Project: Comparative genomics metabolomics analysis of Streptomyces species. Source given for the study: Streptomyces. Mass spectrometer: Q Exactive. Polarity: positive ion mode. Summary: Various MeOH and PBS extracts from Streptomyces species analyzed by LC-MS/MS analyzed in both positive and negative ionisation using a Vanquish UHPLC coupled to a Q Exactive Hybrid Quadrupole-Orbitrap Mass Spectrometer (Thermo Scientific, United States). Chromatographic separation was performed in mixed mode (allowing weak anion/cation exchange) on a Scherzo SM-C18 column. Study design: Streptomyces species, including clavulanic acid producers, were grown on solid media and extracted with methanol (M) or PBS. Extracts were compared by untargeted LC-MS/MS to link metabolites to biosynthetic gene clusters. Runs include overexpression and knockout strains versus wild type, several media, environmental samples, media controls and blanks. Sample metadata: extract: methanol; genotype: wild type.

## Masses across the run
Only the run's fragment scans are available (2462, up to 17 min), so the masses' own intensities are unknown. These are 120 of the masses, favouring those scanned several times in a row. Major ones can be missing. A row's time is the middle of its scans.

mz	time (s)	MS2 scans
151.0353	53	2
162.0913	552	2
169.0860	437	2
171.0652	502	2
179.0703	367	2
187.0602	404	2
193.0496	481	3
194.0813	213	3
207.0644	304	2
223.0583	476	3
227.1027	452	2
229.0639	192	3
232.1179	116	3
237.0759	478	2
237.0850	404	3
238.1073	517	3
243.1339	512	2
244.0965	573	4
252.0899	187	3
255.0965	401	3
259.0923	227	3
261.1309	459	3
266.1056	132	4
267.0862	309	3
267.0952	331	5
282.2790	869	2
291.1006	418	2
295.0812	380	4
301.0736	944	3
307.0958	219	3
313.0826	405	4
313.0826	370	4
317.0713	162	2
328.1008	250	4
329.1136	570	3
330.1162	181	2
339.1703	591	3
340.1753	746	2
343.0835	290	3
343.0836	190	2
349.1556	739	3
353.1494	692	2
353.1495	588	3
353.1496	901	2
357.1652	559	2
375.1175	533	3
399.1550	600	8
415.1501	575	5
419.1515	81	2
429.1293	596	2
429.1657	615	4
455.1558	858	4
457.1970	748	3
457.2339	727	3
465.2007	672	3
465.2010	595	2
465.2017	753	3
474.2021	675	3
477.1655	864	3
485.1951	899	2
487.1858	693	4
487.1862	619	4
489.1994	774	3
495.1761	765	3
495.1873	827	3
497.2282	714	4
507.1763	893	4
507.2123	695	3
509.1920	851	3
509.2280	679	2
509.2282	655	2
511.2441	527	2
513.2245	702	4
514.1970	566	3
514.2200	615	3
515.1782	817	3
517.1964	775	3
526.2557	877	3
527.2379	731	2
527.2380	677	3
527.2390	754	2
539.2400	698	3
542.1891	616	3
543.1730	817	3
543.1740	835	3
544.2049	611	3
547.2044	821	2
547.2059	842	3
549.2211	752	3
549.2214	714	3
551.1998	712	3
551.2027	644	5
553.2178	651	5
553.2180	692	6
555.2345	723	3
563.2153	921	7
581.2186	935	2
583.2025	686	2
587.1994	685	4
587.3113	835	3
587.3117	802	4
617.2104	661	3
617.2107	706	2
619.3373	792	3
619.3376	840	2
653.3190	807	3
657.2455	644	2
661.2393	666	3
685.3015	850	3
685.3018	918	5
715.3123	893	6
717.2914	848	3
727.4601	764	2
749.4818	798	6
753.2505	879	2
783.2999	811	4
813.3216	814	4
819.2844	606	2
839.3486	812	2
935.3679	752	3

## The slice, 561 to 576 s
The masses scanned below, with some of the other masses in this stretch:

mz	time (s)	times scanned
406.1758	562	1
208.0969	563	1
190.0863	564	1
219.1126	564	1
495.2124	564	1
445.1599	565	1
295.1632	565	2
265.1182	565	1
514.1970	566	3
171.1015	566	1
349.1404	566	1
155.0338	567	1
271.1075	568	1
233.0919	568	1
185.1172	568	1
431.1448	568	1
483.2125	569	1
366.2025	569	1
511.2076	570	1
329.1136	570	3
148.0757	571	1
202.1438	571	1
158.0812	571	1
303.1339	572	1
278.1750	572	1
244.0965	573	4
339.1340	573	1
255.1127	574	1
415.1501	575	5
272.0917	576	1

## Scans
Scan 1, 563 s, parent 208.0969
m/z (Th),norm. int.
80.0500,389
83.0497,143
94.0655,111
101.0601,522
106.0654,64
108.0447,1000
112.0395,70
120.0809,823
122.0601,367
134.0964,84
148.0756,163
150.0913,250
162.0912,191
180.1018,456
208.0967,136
Composition C11H14NO3+; not identified further.
Peaks:
m/z 80.0500 C5H6N+
m/z 83.0497 C5H7O+
m/z 94.0655 C6H8N+
m/z 101.0601 C5H9O2+
m/z 106.0654 C7H8N+
m/z 108.0447 C6H6NO+
m/z 112.0395 C5H6NO2+ (C6H8O lost)
m/z 120.0809 C8H10N+ (C3H4O3 lost)
m/z 122.0601 C7H8NO+ (C4H6O2 lost)
m/z 134.0964 C9H12N+ (C2H2O3 lost)
m/z 148.0756 C9H10NO+ (C2H4O2 lost)
m/z 150.0913 C9H12NO+ (C2H2O2 lost)
m/z 162.0912 C10H12NO+ (CH2O2 lost)
m/z 180.1018 C10H14NO2+ (CO lost)
m/z 208.0967 precursor

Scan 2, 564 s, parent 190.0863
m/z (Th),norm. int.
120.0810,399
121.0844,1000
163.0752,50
Tentative composition C11H12NO2+. Some main peaks are unassigned, so the spectrum may be mixed.

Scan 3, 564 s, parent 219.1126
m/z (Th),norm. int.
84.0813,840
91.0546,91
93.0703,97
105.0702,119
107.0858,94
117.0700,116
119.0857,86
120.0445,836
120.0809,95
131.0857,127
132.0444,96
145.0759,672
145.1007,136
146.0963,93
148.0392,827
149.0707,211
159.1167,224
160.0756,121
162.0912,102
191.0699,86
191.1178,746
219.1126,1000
C12H15N2O2+; most likely C12H14N2O2 as [M+H]+. No structure assigned.
Peaks:
m/z 84.0813 C5H10N+
m/z 91.0546 C7H7+
m/z 93.0703 C7H9+
m/z 105.0702 C8H9+
m/z 107.0858 C8H11+
m/z 117.0700 C9H9+
m/z 119.0857 C9H11+
m/z 120.0445 C7H6NO+ (C5H9NO lost)
m/z 120.0809 C8H10N+ (C4H5NO2 lost)
m/z 131.0857 C10H11+ (C2H4N2O2 lost)
m/z 132.0444 C8H6NO+ (C4H9NO lost)
m/z 145.0759 C9H9N2+ (C3H6O2 lost)
m/z 145.1007 C11H13+ (CH2N2O2 lost)
m/z 146.0963 C10H12N+ (C2H3NO2 lost)
m/z 148.0392 C8H6NO2+ (C4H9N lost)
m/z 149.0707 C8H9N2O+ (C4H6O lost)
m/z 160.0756 C10H10NO+ (C2H5NO lost)
m/z 162.0912 C10H12NO+ (C2H3NO lost)
m/z 191.1178 C11H15N2O+ (CO lost)
m/z 219.1126 precursor

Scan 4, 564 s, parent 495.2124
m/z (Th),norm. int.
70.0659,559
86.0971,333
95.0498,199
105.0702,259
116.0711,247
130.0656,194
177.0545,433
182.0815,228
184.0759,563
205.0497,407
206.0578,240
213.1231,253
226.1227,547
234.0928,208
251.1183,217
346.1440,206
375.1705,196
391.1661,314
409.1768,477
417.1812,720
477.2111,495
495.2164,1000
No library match. No confident formula. Low-mass fragments fit 130.0656 C9H8N+, 116.0711 C5H10NO2+, 105.0702 C8H9+, 95.0498 C6H7O+, 86.0971 C5H12N+. Commonly read as 130.0656 (indole methylene), though other structures fit.

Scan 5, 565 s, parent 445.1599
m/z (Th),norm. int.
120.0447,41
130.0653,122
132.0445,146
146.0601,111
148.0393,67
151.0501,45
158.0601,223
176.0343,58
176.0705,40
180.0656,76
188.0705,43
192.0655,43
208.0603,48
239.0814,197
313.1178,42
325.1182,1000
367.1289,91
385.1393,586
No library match. Candidate ion formulas, none certain: C22H25N2O8+ 0.16. Mass differences fit C2H4O2 to 385.1393. Low-mass fragments fit 158.0601 C10H8NO+, 148.0393 C8H6NO2+, 146.0601 C9H8NO+, 130.0653 C9H8N+.

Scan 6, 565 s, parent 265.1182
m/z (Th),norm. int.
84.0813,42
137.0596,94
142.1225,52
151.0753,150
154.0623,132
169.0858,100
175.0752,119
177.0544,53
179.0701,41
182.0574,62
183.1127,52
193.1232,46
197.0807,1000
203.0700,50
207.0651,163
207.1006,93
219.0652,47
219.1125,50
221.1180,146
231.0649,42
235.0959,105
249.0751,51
C13H17N2O4+; most likely C13H16N2O4 as [M+H]+. No structure assigned.
Peaks:
m/z 84.0813 C5H10N+
m/z 137.0596 C8H9O2+
m/z 151.0753 C9H11O2+
m/z 154.0623 C8H10O3+•
m/z 169.0858 C9H13O3+ (C4H4N2O lost)
m/z 175.0752 C11H11O2+ (C2H6N2O2 lost)
m/z 177.0544 C10H9O3+ (C3H8N2O lost)
m/z 179.0701 C10H11O3+ (C3H6N2O lost)
m/z 183.1127 C9H15N2O2+ (C4H2O2 lost)
m/z 193.1232 C12H17O2+ (CN2O2 lost)
m/z 197.0807 C10H13O4+ (C3H4N2 lost)
m/z 203.0700 C12H11O3+ (CH6N2O lost)
m/z 207.0651 C11H11O4+ (C2H6N2 lost)
m/z 219.0652 C12H11O4+ (CH6N2 lost)
m/z 219.1125 C12H15N2O2+ (CH2O2 lost)

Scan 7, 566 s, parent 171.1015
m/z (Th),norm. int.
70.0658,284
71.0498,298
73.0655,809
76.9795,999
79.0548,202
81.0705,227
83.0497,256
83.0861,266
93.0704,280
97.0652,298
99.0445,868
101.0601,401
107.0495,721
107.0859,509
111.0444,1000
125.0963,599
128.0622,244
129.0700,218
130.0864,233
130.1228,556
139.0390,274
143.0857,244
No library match. No confident formula. Mass differences fit CH2O2 to 125.0963, CH2O2 + H2O to 107.0859. Low-mass fragments fit 130.0864 C6H12NO2+, 125.0963 C8H13O+, 111.0444 C6H7O2+, 107.0859 C8H11+, 101.0601 C5H9O2+, 99.0445 C5H7O2+, 97.0652 C6H9O+, 93.0704 C7H9+, 83.0861 C6H11+, 83.0497 C5H7O+, 81.0705 C6H9+, 79.0548 C6H7+.

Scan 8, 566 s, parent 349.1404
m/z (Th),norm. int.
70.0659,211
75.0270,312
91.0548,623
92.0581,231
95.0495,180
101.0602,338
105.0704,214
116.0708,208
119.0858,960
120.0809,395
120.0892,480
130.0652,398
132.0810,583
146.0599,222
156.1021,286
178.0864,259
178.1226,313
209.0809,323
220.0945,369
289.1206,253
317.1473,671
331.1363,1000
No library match. No confident formula. Mass differences fit C2H4O2 to 289.1206. Low-mass fragments fit 156.1021 C8H14NO2+, 132.0810 C9H10N+, 130.0652 C9H8N+, 120.0809 C8H10N+, 119.0858 C9H11+, 116.0708 C5H10NO2+, 105.0704 C8H9+, 101.0602 C5H9O2+, 95.0495 C6H7O+, 91.0548 C7H7+. Commonly read as 130.0652 (indole methylene), 120.0809 (phenylalanine immonium), 91.0548 (benzyl or tropylium), though other structures fit.

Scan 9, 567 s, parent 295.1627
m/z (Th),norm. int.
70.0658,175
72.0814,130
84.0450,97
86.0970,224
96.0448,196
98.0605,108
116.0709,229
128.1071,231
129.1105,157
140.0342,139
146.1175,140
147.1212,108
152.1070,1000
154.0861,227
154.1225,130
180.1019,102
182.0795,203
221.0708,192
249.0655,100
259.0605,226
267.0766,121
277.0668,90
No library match. No confident formula. Low-mass fragments fit 154.1225 C9H16NO+, 152.1070 C9H14NO+, 146.1175 C7H16NO2+, 128.1071 C7H14NO+, 116.0709 C5H10NO2+, 98.0605 C5H8NO+, 96.0448 C5H6NO+, 86.0970 C5H12N+, 84.0450 C4H6NO+. Commonly read as 86.0970 (leucine or isoleucine immonium), though other structures fit.

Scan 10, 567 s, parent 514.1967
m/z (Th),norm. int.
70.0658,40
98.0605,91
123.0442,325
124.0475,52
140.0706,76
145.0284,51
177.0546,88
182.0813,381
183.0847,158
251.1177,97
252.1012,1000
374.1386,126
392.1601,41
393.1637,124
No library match. No confident formula. Low-mass fragments fit 140.0706 C7H10NO2+, 123.0442 C7H7O2+, 98.0605 C5H8NO+.

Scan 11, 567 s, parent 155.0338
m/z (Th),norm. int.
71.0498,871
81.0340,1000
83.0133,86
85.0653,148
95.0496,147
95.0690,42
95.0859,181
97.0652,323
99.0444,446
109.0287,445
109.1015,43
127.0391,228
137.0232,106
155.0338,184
[M+H]+ of C7H6O4; probably patulin, O=C1C=C2C(=CCOC2O)O1 or a near isomer.
Peaks:
m/z 71.0498 C4H7O+ (C3O3 lost)
m/z 81.0340 C5H5O+ (C2H2O3 lost)
m/z 83.0133 C4H3O2+ (C3H4O2 lost)
m/z 99.0444 C5H7O2+ (C2O2 lost)
m/z 109.0287 C6H5O2+ (CH2O2 lost)
m/z 127.0391 C6H7O3+ (CO lost)
m/z 137.0232 C7H5O3+ (H2O lost)
m/z 155.0338 precursor
Chance of each structure for C7H6O4 [M+H]+:
patulin, O=C1C=C2C(=CCOC2O)O1: 49%
neopatulin, O=C1C=C2COC(O)C=C2O1: 6%
none of these: 45%

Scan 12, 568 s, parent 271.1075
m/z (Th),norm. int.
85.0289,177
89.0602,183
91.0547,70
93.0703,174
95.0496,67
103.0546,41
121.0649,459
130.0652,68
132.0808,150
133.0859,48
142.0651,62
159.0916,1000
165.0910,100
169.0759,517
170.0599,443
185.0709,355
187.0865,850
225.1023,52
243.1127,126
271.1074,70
C15H15N2O3+; most likely C15H14N2O3 as [M+H]+. No structure assigned.
Peaks:
m/z 85.0289 C4H5O2+
m/z 91.0547 C7H7+
m/z 93.0703 C7H9+
m/z 95.0496 C6H7O+
m/z 103.0546 C8H7+
m/z 121.0649 C8H9O+
m/z 130.0652 C9H8N+
m/z 132.0808 C9H10N+
m/z 142.0651 C10H8N+
m/z 159.0916 C10H11N2+
m/z 169.0759 C11H9N2+
m/z 170.0599 C11H8NO+
m/z 185.0709 C11H9N2O+ (C4H6O2 lost)
m/z 187.0865 C11H11N2O+ (C4H4O2 lost)
m/z 225.1023 C14H13N2O+ (CH2O2 lost)
m/z 243.1127 C14H15N2O2+ (CO lost)
m/z 271.1074 precursor
Chance of each structure for C15H14N2O3 [M+H]+:
2-(but-2-ynoylamino)-3-(1H-indol-3-yl)propanoic acid, CC#CC(=O)NC(Cc1c[nH]c2ccccc12)C(=O)O: 14%
CC(=O)CC(=O)N(C=O)C=Cc1c[nH]c2ccccc12 (in silico): 8%
none of these: 78%

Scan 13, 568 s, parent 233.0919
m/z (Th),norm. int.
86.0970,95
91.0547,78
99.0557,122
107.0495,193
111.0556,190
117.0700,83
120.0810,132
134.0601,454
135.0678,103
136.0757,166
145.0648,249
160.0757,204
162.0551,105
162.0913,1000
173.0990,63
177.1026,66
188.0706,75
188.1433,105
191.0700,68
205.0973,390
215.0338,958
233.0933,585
Tentative composition C12H13N2O3+.
Peaks:
m/z 91.0547 C7H7+
m/z 99.0557 C4H7N2O+
m/z 107.0495 C7H7O+
m/z 111.0556 C5H7N2O+
m/z 117.0700 C9H9+
m/z 120.0810 C8H10N+
m/z 134.0601 C8H8NO+ (C4H5NO2 lost)
m/z 135.0678 C8H9NO+•
m/z 136.0757 C8H10NO+ (C4H3NO2 lost)
m/z 145.0648 C10H9O+ (C2H4N2O2 lost)
m/z 160.0757 C10H10NO+ (C2H3NO2 lost)
m/z 162.0551 C9H8NO2+ (C3H5NO lost)
m/z 162.0913 C10H12NO+ (C2HNO2 lost)
m/z 177.1026 C10H13N2O+ (C2O2 lost)
m/z 188.0706 C11H10NO2+ (CH3NO lost)
m/z 191.0700 C11H11O3+ (CH2N2 lost)
m/z 205.0973 C11H13N2O2+ (CO lost)
m/z 233.0933 precursor

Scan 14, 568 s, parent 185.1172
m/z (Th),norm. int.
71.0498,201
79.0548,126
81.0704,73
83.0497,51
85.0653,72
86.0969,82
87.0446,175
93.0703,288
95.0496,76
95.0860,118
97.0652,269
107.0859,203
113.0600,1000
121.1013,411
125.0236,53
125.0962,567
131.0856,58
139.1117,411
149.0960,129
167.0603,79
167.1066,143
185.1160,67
Composition C10H17O3+; not identified further.
Peaks:
m/z 71.0498 C4H7O+
m/z 79.0548 C6H7+
m/z 81.0704 C6H9+
m/z 83.0497 C5H7O+
m/z 85.0653 C5H9O+
m/z 87.0446 C4H7O2+ (C6H10O lost)
m/z 93.0703 C7H9+ (C3H8O3 lost)
m/z 95.0496 C6H7O+ (C4H10O2 lost)
m/z 95.0860 C7H11+ (C3H6O3 lost)
m/z 97.0652 C6H9O+ (C4H8O2 lost)
m/z 107.0859 C8H11+ (C2H6O3 lost)
m/z 113.0600 C6H9O2+ (C4H8O lost)
m/z 121.1013 C9H13+ (CH2O2 + H2O lost)
m/z 125.0962 C8H13O+ (C2H4O2 lost)
m/z 131.0856 C10H11+ (3 H2O lost)
m/z 139.1117 C9H15O+ (CH2O2 lost)
m/z 149.0960 C10H13O+ (2 H2O lost)
m/z 167.1066 C10H15O2+ (H2O lost)
m/z 185.1160 precursor

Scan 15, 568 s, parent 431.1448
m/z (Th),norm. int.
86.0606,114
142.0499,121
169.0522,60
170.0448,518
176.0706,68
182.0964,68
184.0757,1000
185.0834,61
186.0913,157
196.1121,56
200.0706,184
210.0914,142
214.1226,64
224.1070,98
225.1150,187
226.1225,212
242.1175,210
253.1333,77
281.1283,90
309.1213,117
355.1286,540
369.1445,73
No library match. Candidate ion formulas, none certain: C21H23N2O8+ 0.86. The first would be C21H22N2O8 as [M+H]+. Under C21H23N2O8+: fragment formulas: 369.1445 C20H21N2O5+, 355.1286 C19H19N2O5+, 281.1283 C17H17N2O2+, 253.1333 C16H17N2O+, 242.1175 C15H16NO2+, 226.1225 C15H16NO+, 224.1070 C15H14NO+, 214.1226 C14H16NO+, 210.0914 C14H12NO+, 200.0706 C12H10NO2+, 196.1121 C14H14N+, 186.0913 C12H12NO+, 184.0757 C12H10NO+, 182.0964 C13H12N+, 176.0706 C10H10NO2+, 170.0448 C7H8NO4+, 142.0499 C6H8NO3+, 86.0606 C4H8NO+.

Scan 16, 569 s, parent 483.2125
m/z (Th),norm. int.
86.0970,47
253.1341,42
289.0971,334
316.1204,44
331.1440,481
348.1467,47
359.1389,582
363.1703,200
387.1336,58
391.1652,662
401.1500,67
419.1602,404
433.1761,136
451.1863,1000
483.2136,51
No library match. Candidate ion formulas, none certain: C26H31N2O7+ 0.82. The first would be C26H30N2O7 as [M+H]+. Under C26H31N2O7+: fragment formulas: 451.1863 C25H27N2O6+, 433.1761 C25H25N2O5+, 419.1602 C24H23N2O5+, 401.1500 C24H21N2O4+, 391.1652 C23H23N2O4+, 387.1336 C23H19N2O4+, 363.1703 C22H23N2O3+, 331.1440 C21H19N2O2+, 289.0971 C18H13N2O2+, 253.1341 C16H17N2O+, 86.0970 C5H12N+. Mass differences fit CH4O to 451.1863.

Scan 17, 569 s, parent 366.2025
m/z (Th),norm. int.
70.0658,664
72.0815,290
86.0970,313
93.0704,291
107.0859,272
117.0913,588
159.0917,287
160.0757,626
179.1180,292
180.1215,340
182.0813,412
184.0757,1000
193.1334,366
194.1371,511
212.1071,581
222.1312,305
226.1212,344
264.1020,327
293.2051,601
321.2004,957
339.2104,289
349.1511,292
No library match. No confident formula. Low-mass fragments fit 160.0757 C10H10NO+, 159.0917 C10H11N2+, 117.0913 C6H13O2+, 107.0859 C8H11+, 93.0704 C7H9+, 86.0970 C5H12N+. Commonly read as 159.0917 (tryptophan immonium), though other structures fit.

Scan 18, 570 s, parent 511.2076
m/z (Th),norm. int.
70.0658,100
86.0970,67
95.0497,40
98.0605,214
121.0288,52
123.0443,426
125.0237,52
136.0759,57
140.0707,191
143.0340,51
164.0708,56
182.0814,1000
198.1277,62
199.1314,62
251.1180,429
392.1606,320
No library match. No confident formula. Low-mass fragments fit 143.0340 C6H7O4+, 140.0707 C7H10NO2+, 136.0759 C8H10NO+, 125.0237 C6H5O3+, 123.0443 C7H7O2+, 98.0605 C5H8NO+, 86.0970 C5H12N+.

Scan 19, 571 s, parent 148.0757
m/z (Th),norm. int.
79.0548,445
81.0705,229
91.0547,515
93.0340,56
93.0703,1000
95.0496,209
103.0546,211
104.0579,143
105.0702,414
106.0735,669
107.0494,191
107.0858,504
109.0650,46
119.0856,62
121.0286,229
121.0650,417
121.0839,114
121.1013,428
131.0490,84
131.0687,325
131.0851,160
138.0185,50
Composition C9H10NO+; not identified further.
Peaks:
m/z 79.0548 C6H7+ (C3H3NO lost)
m/z 81.0705 C6H9+ (C3HNO lost)
m/z 91.0547 C7H7+ (C2H3NO lost)
m/z 93.0340 C6H5O+ (C3H5N lost)
m/z 93.0703 C7H9+ (C2HNO lost)
m/z 95.0496 C6H7O+ (C3H3N lost)
m/z 103.0546 C8H7+ (CH3NO lost)
m/z 105.0702 C8H9+ (HNCO lost)
m/z 107.0494 C7H7O+ (C2H3N lost)
m/z 109.0650 C7H9O+ (C2HN lost)
m/z 121.0650 C8H9O+ (HCN lost)
m/z 131.0490 C9H7O+ (NH3 lost)

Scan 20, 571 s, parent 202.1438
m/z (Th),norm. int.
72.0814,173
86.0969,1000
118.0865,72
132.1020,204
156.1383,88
C10H20NO3+; most likely C10H19NO3 as [M+H]+. No structure assigned. Likely class: Carboxylic acids and derivatives.
Peaks:
m/z 72.0814 C4H10N+
m/z 86.0969 C5H12N+
m/z 118.0865 C5H12NO2+ (C5H8O lost)
m/z 132.1020 C6H14NO2+ (C4H6O lost)
m/z 156.1383 C9H18NO+ (CH2O2 lost)

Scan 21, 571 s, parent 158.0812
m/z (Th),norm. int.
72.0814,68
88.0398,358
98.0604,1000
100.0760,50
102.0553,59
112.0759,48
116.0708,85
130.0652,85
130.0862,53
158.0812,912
Level 3: related to the [M+H]+ ion of N-acetyl-dl-glutamic acid, CC(=O)NC(CCC(=O)O)C(=O)O, with -O2 (-31.9898 Da). Formula C7H11NO3, [M+H]+. The scaffold is a hypothesis.
Peaks:
m/z 72.0814 C4H10N+ (C3H2O3 lost)
m/z 88.0398 C3H6NO2+ (C4H6O lost)
m/z 98.0604 C5H8NO+ (C2H4O2 lost)
m/z 102.0553 C4H8NO2+ (C3H4O lost)
m/z 112.0759 C6H10NO+ (CH2O2 lost)
m/z 116.0708 C5H10NO2+ (C2H2O lost)
m/z 130.0862 C6H12NO2+ (CO lost)
m/z 158.0812 precursor

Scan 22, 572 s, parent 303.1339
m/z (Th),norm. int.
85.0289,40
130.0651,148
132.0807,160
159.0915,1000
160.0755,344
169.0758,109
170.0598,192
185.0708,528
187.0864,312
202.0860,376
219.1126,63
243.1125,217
C16H19N2O4+; most likely C16H18N2O4 as [M+H]+. No structure assigned. Likely class: Carboxylic acids and derivatives.
Peaks:
m/z 85.0289 C4H5O2+
m/z 130.0651 C9H8N+
m/z 132.0807 C9H10N+
m/z 159.0915 C10H11N2+
m/z 160.0755 C10H10NO+
m/z 169.0758 C11H9N2+
m/z 170.0598 C11H8NO+
m/z 185.0708 C11H9N2O+
m/z 187.0864 C11H11N2O+
m/z 202.0860 C12H12NO2+
m/z 219.1126 C12H15N2O2+ (C4H4O2 lost)
m/z 243.1125 C14H15N2O2+ (C2H4O2 lost)

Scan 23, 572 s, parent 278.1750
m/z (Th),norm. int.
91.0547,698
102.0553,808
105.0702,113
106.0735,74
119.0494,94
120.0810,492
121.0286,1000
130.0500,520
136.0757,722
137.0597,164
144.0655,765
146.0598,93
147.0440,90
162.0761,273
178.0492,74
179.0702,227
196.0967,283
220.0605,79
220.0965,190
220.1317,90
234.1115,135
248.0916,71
C16H24NO3+; most likely C16H23NO3 as [M+H]+. No structure assigned.
Peaks:
m/z 91.0547 C7H7+
m/z 102.0553 C4H8NO2+
m/z 105.0702 C8H9+
m/z 119.0494 C8H7O+
m/z 120.0810 C8H10N+
m/z 121.0286 C7H5O2+
m/z 130.0500 C5H8NO3+
m/z 136.0757 C8H10NO+
m/z 137.0597 C8H9O2+
m/z 144.0655 C6H10NO3+
m/z 146.0598 C9H8NO+
m/z 147.0440 C9H7O2+
m/z 179.0702 C10H11O3+ (C6H13N lost)
m/z 196.0967 C10H14NO3+ (C6H10 lost)
m/z 220.0965 C12H14NO3+ (C4H10 lost)

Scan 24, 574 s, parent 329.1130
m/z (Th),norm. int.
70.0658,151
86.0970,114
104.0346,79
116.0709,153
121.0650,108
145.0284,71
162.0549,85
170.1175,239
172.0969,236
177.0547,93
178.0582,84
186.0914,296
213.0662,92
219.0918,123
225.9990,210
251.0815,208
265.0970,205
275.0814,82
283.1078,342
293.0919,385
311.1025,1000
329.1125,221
Tentative composition C17H17N2O5+. This scan alone may not settle the call.
Peaks:
m/z 70.0658 C4H8N+
m/z 104.0346 C3H6NO3+
m/z 116.0709 C5H10NO2+
m/z 121.0650 C8H9O+
m/z 145.0284 C9H5O2+
m/z 162.0549 C9H8NO2+
m/z 177.0547 C10H9O3+
m/z 186.0914 C12H12NO+
m/z 213.0662 C12H9N2O2+
m/z 219.0918 C15H11N2+
m/z 251.0815 C15H11N2O2+ (C2H6O3 lost)
m/z 265.0970 C16H13N2O2+ (CH2O2 + H2O lost)
m/z 275.0814 C17H11N2O2+ (3 H2O lost)
m/z 283.1078 C16H15N2O3+ (CH2O2 lost)
m/z 293.0919 C17H13N2O3+ (2 H2O lost)
m/z 311.1025 C17H15N2O4+ (H2O lost)
m/z 329.1125 precursor

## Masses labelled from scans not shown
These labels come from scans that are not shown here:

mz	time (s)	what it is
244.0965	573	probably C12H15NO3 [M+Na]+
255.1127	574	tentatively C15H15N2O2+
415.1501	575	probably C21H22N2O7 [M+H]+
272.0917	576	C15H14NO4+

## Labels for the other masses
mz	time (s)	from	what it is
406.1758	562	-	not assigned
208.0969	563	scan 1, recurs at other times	C11H14NO3+ (perhaps background, or a peak's tail)
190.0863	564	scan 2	tentatively C11H12NO2+ (the spectrum may be mixed)
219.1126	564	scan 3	probably C12H14N2O2 [M+H]+
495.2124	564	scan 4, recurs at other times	not assigned (perhaps background, or a peak's tail)
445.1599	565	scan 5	not assigned
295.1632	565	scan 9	not assigned
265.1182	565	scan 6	probably C13H16N2O4 [M+H]+
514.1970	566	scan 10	not assigned
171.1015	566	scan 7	not assigned
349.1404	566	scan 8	not assigned
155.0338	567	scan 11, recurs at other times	likely patulin or an isomer, C7H6O4 [M+H]+ (perhaps background, or a peak's tail)
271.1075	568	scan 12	probably C15H14N2O3 [M+H]+
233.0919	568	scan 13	tentatively C12H13N2O3+
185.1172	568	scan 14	C10H17O3+
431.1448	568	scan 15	not assigned
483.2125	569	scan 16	not assigned
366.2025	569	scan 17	not assigned
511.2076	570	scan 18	not assigned
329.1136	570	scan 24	tentatively C17H17N2O5+
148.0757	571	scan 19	C9H10NO+
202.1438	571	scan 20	probably C10H19NO3 [M+H]+
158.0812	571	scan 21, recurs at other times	probably C7H11NO3 [M+H]+ (perhaps background, or a peak's tail)
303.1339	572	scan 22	probably C16H18N2O4 [M+H]+
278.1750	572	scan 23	probably C16H23NO3 [M+H]+
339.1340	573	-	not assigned